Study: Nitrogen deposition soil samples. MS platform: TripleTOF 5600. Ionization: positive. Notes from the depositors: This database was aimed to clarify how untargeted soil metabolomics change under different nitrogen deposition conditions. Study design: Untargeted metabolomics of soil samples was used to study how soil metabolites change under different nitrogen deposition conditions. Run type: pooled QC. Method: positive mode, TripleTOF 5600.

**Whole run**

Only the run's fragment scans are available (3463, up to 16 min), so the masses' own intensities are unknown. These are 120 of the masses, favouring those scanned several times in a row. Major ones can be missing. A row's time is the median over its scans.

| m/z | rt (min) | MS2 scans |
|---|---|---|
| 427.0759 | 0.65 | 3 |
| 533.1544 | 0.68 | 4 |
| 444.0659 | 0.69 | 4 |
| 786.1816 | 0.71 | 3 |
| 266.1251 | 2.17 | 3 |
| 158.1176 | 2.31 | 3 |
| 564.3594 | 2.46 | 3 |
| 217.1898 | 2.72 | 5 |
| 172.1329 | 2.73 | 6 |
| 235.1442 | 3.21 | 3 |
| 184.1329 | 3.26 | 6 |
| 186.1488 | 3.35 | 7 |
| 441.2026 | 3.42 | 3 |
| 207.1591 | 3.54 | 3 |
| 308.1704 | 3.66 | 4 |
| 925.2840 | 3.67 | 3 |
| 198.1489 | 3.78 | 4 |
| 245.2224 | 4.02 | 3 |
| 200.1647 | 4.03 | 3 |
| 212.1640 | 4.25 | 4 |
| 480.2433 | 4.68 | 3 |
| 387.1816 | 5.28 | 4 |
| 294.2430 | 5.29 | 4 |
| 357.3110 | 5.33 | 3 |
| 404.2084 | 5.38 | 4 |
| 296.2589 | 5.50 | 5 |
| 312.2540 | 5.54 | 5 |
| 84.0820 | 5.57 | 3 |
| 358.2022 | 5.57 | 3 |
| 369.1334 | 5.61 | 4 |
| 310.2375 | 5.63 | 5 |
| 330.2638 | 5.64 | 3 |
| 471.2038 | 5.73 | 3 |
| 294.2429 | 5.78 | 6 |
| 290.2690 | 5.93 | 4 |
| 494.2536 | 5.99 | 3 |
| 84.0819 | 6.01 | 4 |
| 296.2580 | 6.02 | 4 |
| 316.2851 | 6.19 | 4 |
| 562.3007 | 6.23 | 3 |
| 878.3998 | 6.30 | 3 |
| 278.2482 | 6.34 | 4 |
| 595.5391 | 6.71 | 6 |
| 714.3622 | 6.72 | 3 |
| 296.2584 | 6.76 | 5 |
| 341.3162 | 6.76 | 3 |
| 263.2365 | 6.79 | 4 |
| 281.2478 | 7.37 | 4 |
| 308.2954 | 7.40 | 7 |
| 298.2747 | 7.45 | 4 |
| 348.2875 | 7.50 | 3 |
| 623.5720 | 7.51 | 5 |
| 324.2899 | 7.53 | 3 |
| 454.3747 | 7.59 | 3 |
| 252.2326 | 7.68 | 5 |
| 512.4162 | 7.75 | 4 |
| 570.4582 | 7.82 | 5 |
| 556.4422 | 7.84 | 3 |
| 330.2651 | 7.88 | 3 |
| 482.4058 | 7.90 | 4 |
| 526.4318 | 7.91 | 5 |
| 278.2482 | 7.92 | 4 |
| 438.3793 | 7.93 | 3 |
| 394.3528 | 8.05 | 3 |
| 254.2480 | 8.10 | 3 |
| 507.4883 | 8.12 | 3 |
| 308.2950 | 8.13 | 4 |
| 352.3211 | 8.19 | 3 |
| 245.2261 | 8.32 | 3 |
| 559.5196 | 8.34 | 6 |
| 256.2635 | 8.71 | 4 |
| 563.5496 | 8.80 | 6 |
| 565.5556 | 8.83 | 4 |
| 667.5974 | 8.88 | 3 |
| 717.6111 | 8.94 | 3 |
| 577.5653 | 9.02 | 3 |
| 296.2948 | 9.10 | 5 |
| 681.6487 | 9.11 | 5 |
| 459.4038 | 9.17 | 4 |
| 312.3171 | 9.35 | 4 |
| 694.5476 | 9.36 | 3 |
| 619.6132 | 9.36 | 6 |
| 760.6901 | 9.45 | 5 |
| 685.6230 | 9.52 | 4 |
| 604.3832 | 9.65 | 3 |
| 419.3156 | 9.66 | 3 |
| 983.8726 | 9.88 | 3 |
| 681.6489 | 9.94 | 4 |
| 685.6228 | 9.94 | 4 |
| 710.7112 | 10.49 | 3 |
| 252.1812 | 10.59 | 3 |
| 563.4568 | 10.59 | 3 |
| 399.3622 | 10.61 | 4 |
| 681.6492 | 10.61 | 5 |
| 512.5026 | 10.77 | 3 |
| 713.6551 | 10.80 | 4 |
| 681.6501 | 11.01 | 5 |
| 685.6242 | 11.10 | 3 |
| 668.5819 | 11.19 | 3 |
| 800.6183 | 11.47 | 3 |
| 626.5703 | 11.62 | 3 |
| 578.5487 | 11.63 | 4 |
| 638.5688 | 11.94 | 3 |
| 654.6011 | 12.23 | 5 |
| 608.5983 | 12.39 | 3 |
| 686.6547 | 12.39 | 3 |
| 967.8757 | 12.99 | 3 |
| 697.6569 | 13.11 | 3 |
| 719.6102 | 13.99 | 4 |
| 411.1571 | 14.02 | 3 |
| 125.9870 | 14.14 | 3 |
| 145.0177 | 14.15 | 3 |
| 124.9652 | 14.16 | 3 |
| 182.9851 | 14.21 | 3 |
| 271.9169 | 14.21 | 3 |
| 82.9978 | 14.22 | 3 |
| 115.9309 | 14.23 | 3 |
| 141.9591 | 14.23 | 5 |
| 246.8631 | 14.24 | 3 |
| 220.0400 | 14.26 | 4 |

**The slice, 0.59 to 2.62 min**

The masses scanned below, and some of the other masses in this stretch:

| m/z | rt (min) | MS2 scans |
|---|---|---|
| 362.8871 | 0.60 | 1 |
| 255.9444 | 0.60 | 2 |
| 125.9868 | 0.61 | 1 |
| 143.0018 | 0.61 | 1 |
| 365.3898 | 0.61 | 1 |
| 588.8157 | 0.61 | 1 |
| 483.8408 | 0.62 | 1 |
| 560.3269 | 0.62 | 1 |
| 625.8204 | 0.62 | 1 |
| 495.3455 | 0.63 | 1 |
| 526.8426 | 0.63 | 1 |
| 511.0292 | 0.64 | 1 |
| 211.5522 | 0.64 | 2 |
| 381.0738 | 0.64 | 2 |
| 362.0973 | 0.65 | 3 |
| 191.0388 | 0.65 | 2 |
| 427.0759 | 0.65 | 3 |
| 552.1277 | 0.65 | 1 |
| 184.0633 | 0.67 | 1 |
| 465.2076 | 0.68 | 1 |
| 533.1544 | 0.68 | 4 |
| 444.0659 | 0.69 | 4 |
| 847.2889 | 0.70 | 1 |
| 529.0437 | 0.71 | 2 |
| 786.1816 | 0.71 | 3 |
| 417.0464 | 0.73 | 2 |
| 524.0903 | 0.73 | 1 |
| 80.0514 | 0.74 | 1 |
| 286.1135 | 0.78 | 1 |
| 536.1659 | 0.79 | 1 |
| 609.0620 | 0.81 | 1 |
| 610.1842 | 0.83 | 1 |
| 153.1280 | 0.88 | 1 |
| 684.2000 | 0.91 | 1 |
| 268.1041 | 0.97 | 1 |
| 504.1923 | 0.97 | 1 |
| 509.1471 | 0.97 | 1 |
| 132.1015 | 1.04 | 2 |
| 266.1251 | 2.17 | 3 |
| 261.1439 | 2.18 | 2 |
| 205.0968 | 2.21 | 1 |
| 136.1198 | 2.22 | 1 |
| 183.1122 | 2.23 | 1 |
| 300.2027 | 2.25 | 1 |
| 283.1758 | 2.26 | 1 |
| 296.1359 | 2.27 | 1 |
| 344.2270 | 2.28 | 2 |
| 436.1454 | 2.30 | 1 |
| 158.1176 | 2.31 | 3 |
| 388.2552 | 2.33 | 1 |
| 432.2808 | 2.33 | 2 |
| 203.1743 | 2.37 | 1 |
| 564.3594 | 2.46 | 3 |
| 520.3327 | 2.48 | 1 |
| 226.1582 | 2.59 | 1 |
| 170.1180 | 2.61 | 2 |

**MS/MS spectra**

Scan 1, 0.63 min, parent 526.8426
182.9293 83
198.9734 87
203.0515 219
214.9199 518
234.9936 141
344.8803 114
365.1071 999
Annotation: Reads as inorganic or metal-containing ion. A better scan would help confirm this.

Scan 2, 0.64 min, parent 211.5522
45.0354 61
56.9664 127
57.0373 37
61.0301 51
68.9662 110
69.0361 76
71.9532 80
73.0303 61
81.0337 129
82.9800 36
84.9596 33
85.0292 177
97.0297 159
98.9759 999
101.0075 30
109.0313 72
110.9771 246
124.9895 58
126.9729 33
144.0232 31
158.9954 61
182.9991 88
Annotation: No confident formula. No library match.

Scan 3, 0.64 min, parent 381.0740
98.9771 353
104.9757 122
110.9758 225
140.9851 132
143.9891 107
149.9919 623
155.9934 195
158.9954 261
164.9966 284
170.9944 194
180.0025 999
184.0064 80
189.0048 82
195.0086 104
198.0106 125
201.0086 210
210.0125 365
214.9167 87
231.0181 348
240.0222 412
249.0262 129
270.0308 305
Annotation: Reads as calcium adduct ion (CaC9H25O11S+).

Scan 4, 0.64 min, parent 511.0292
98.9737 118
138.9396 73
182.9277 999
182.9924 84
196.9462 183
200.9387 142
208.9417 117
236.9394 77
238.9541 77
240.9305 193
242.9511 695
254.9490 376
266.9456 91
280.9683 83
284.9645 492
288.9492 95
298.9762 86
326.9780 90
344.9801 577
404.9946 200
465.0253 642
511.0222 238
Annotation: Reads as inorganic or metal-containing ion.

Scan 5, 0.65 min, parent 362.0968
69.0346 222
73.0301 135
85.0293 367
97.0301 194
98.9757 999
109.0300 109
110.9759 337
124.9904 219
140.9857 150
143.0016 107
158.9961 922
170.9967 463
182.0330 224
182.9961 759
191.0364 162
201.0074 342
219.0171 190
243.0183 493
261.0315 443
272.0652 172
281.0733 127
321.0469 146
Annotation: Neutral losses: C6H12O6 to 182.0330. By mass alone: 85.0293 C4H5O2+, 69.0346 C4H5O+. No confident formula. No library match.

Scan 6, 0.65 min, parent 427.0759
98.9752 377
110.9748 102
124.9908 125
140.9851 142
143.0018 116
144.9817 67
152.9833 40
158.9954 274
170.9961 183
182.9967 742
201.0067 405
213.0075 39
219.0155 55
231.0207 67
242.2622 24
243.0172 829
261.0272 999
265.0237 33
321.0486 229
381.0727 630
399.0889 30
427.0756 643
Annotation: Neutral losses: CH2O2 to 381.0727. No confident formula. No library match.

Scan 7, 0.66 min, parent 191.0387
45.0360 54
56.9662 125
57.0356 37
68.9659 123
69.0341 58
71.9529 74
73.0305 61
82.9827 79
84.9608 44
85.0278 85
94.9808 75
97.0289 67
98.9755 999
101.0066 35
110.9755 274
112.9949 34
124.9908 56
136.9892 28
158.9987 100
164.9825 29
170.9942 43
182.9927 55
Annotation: Reads as calcium adduct ion (CaC6H14NOCl+).

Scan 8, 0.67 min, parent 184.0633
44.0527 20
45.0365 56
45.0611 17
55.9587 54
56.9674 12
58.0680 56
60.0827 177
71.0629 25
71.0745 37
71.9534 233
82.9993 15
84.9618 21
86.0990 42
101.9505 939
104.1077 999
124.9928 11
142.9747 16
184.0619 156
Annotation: Composition C5H14NO4S+; not identified further. A better scan would help confirm this. Some main peaks are unassigned, so the spectrum may be mixed.

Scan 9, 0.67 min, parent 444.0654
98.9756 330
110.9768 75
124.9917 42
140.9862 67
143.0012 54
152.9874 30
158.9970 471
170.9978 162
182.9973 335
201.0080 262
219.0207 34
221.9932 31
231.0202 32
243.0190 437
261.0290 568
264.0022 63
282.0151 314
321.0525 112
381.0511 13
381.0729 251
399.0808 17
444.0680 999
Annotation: Neutral losses: C6H10O5 to 282.0151, C6H12O6 to 264.0022. No confident formula. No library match.

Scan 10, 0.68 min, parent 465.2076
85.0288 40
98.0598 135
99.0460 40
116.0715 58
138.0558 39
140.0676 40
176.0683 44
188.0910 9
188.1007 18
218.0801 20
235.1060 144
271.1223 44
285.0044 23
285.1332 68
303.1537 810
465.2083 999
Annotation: Tentatively COC1=C(NC(CCC(N)=O)COC2OC(CO)C(O)C(O)C2O)CC(O)(CO)CC1=O or a related isomer (C19H32N2O11, [M+H]+).
Candidates for C19H32N2O11 [M+H]+, with the chance of each: 0.38 COC1=C(NC(CCC(N)=O)COC2OC(CO)C(O)C(O)C2O)CC(O)(CO)CC1=O; 0.18 COC1=C(NC(CCC(N)=O)COC2C(CO)OC(O)C(O)C2O)CC(O)(CO)CC1=O; 0.03 COC1=C(NC(CO)CCC(N)=O)CC(CO)(OC2C(CO)OC(O)C(O)C2O)CC1=O; 0.41 not listed
Fragment ions: 85.0288 C4H5O2+; 98.0598 C5H8NO+; 116.0715 C5H10NO2+; 138.0558 C7H8NO2+; 285.1332 C14H21O6+; 303.1537 C13H23N2O6+; 465.2083 precursor

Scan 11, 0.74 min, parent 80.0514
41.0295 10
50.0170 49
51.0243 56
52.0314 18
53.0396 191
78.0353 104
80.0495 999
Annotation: Composition C5H6N+; not identified further. Likely class: Pyridines and derivatives.
Fragment ions: 51.0243 C4H3+; 53.0396 C4H5+; 80.0495 precursor

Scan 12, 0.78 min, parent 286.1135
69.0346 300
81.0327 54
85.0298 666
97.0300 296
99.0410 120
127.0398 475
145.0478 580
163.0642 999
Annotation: By mass alone: 85.0298 C4H5O2+, 69.0346 C4H5O+. No confident formula. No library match.

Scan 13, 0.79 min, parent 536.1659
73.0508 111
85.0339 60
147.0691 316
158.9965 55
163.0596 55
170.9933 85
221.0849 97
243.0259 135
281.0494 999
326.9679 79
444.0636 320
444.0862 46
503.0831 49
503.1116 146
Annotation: Reads as siloxane background ion. A better scan would help confirm this.

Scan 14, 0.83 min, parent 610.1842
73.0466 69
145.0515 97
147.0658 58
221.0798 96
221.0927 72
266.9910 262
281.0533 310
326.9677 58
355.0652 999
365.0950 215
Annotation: Reads as siloxane background ion. A better scan would help confirm this.

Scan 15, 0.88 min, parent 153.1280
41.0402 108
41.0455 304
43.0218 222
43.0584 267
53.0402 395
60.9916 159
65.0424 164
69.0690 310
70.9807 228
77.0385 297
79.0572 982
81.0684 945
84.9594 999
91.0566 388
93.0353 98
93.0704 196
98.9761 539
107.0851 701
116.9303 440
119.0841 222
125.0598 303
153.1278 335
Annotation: Composition C10H17O+; not identified further. Some main peaks are unassigned, so the spectrum may be mixed.

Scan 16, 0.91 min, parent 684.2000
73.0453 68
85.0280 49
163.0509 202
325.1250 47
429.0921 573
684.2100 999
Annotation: Reads as siloxane background ion. A better scan would help confirm this.

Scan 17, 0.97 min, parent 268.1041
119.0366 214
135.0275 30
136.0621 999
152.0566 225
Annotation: Tentatively Adenosine, Nc1ncnc2c1ncn2C1OC(CO)C(O)C1O or a related isomer (C10H13N5O4, [M+H]+).
Candidates for C10H13N5O4 [M+H]+, with the chance of each: 0.37 Adenosine, Nc1ncnc2c1ncn2C1OC(CO)C(O)C1O; 0.63 not listed
Fragment ions: 136.0621 C5H6N5+; 152.0566 C5H6N5O+

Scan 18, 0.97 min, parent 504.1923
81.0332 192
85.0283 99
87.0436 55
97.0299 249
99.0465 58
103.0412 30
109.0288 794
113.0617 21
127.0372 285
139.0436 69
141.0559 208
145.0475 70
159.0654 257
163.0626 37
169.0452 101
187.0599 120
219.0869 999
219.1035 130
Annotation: C18H34NO15+; most likely C18H30O15 as [M+NH4]+. No structure assigned.
Fragment ions: 81.0332 C5H5O+; 85.0283 C4H5O2+; 87.0436 C4H7O2+; 97.0299 C5H5O2+; 109.0288 C6H5O2+; 141.0559 C7H9O3+; 159.0654 C7H11O4+; 187.0599 C8H11O5+; 219.0869 C9H15O6+; 219.1035 C13H15O3+

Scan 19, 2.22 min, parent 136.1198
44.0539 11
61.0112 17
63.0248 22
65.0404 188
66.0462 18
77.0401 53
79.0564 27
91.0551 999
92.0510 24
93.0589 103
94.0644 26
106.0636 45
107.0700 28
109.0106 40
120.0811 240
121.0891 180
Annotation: No confident formula. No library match.

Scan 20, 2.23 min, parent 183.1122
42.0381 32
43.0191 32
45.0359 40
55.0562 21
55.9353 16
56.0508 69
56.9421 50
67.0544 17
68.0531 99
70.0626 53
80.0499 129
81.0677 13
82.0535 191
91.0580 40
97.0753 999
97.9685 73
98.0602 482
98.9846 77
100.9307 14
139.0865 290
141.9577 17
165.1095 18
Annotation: Composition C9H15N2O2+; not identified further.
Fragment ions: 56.0508 C3H6N+; 80.0499 C5H6N+; 97.0753 C5H9N2+; 98.0602 C5H8NO+; 139.0865 C7H11N2O+

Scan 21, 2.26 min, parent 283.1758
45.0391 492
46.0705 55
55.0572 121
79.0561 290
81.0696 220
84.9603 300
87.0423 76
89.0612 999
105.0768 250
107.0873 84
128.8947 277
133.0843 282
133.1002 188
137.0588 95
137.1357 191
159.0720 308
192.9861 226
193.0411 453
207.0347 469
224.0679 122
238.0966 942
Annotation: Tentative composition C12H27O7+. Another ion of the same compound would help confirm this. Some main peaks are unassigned, so the spectrum may be mixed.

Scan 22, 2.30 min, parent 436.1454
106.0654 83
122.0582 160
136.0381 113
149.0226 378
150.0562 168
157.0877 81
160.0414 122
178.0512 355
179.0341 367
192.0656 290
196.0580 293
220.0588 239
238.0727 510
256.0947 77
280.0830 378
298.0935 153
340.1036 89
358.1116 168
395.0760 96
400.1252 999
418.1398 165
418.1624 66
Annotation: C17H26NO12+; most likely C17H25NO12 as [M+H]+. No structure assigned.
Candidates for C17H25NO12 [M+H]+, with the chance of each: 0.09 CC(=O)NC1C(O)CC(O)(C(=O)O)OC1C(OC(C)=O)C(COC(C)=O)OC(C)=O; 0.04 CC(=O)NC1C(OC(C)=O)CC(O)(C(=O)O)OC1C(OC(C)=O)C(O)COC(C)=O; 0.87 not listed
Fragment ions: 106.0654 C7H8N+; 136.0381 C7H6NO2+; 149.0226 C8H5O3+; 150.0562 C8H8NO2+; 178.0512 C9H8NO3+; 179.0341 C9H7O4+; 192.0656 C10H10NO3+; 238.0727 C11H12NO5+; 298.0935 C13H16NO7+; 340.1036 C15H18NO8+; 358.1116 C15H20NO9+; 400.1252 C17H22NO10+

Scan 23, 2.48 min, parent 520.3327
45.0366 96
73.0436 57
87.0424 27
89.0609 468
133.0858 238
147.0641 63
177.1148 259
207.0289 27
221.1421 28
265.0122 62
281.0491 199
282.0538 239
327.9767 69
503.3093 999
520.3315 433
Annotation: Composition C22H50NO12+; not identified further.
Fragment ions: 89.0609 C4H9O2+; 133.0858 C6H13O3+; 147.0641 C6H11O4+; 503.3093 C22H47O12+; 520.3315 precursor

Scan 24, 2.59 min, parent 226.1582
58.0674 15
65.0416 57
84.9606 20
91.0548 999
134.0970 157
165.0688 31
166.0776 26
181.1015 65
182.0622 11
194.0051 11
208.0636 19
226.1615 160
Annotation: Composition C16H20N+; not identified further. Likely class: Benzene and substituted derivatives.
Fragment ions: 91.0548 C7H7+; 134.0970 C9H12N+; 181.1015 C14H13+; 226.1615 precursor

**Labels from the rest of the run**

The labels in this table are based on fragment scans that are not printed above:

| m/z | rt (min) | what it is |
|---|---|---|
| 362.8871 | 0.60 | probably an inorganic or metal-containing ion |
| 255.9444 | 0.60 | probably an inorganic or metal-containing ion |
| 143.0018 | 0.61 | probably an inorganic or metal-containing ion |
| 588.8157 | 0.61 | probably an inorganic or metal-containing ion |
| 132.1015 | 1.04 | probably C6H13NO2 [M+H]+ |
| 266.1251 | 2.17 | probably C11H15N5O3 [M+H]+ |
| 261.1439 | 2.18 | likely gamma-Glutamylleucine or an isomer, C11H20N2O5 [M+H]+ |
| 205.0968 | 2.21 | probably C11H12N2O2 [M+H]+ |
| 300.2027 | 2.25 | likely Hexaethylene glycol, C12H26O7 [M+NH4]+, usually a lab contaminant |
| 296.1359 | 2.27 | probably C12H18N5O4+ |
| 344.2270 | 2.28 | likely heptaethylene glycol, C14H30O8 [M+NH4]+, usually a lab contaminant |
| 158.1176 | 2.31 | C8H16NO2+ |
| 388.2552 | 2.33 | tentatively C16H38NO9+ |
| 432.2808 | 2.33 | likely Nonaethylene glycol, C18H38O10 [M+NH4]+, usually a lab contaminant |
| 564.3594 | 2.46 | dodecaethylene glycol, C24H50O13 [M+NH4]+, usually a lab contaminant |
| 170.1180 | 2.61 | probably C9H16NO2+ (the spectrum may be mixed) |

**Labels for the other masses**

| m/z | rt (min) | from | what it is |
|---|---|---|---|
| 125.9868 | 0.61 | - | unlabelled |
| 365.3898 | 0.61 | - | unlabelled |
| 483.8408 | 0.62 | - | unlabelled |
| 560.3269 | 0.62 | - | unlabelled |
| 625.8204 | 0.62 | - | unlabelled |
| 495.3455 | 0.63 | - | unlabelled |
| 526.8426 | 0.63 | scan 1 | probably an inorganic or metal-containing ion |
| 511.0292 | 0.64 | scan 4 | probably an inorganic or metal-containing ion |
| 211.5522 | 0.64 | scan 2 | unlabelled |
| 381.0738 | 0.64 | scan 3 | probably a calcium adduct ion |
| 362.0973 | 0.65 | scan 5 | unlabelled |
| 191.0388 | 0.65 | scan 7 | probably a calcium adduct ion |
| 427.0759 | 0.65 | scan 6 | unlabelled |
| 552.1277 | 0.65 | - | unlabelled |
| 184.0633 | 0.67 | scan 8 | probably C5H14NO4S+ (the spectrum may be mixed) |
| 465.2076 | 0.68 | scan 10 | tentatively COC1=C(NC(CCC(N)=O)COC2OC(CO)C(O)C(O)C2O)CC(O)(CO)CC1=O or an isomer, C19H32N2O11 [M+H]+ |
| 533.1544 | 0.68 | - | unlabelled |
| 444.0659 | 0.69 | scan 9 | unlabelled |
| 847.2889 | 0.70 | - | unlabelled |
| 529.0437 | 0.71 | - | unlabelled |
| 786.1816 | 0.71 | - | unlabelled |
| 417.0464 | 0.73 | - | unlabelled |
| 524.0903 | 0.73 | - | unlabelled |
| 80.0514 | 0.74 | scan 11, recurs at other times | C5H6N+ (perhaps background, or a peak's tail) |
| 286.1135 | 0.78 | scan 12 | unlabelled |
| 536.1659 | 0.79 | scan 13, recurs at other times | probably a siloxane background ion (perhaps background, or a peak's tail) |
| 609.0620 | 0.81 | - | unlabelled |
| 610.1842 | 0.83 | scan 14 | probably a siloxane background ion |
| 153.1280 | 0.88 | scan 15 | probably C10H17O+ (the spectrum may be mixed) |
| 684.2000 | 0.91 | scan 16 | probably a siloxane background ion |
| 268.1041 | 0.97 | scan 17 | tentatively Adenosine or an isomer, C10H13N5O4 [M+H]+ |
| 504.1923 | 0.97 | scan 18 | probably C18H30O15 [M+NH4]+ |
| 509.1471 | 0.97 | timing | probably [M+Na]+ of the molecule that gives 504.1923 (C18H30O15) |
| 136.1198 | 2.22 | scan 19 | unlabelled |
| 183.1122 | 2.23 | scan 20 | C9H15N2O2+ |
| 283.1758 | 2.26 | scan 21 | tentatively C12H27O7+ (the spectrum may be mixed) |
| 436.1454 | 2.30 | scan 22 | probably C17H25NO12 [M+H]+ |
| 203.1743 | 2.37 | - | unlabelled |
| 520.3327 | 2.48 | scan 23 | C22H50NO12+ |
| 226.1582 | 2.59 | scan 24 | C16H20N+ |

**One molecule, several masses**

- At 0.97 min, 2 masses probably come from one molecule, C18H30O15: 504.1923 [M+NH4]+ and 509.1471 [M+Na]+.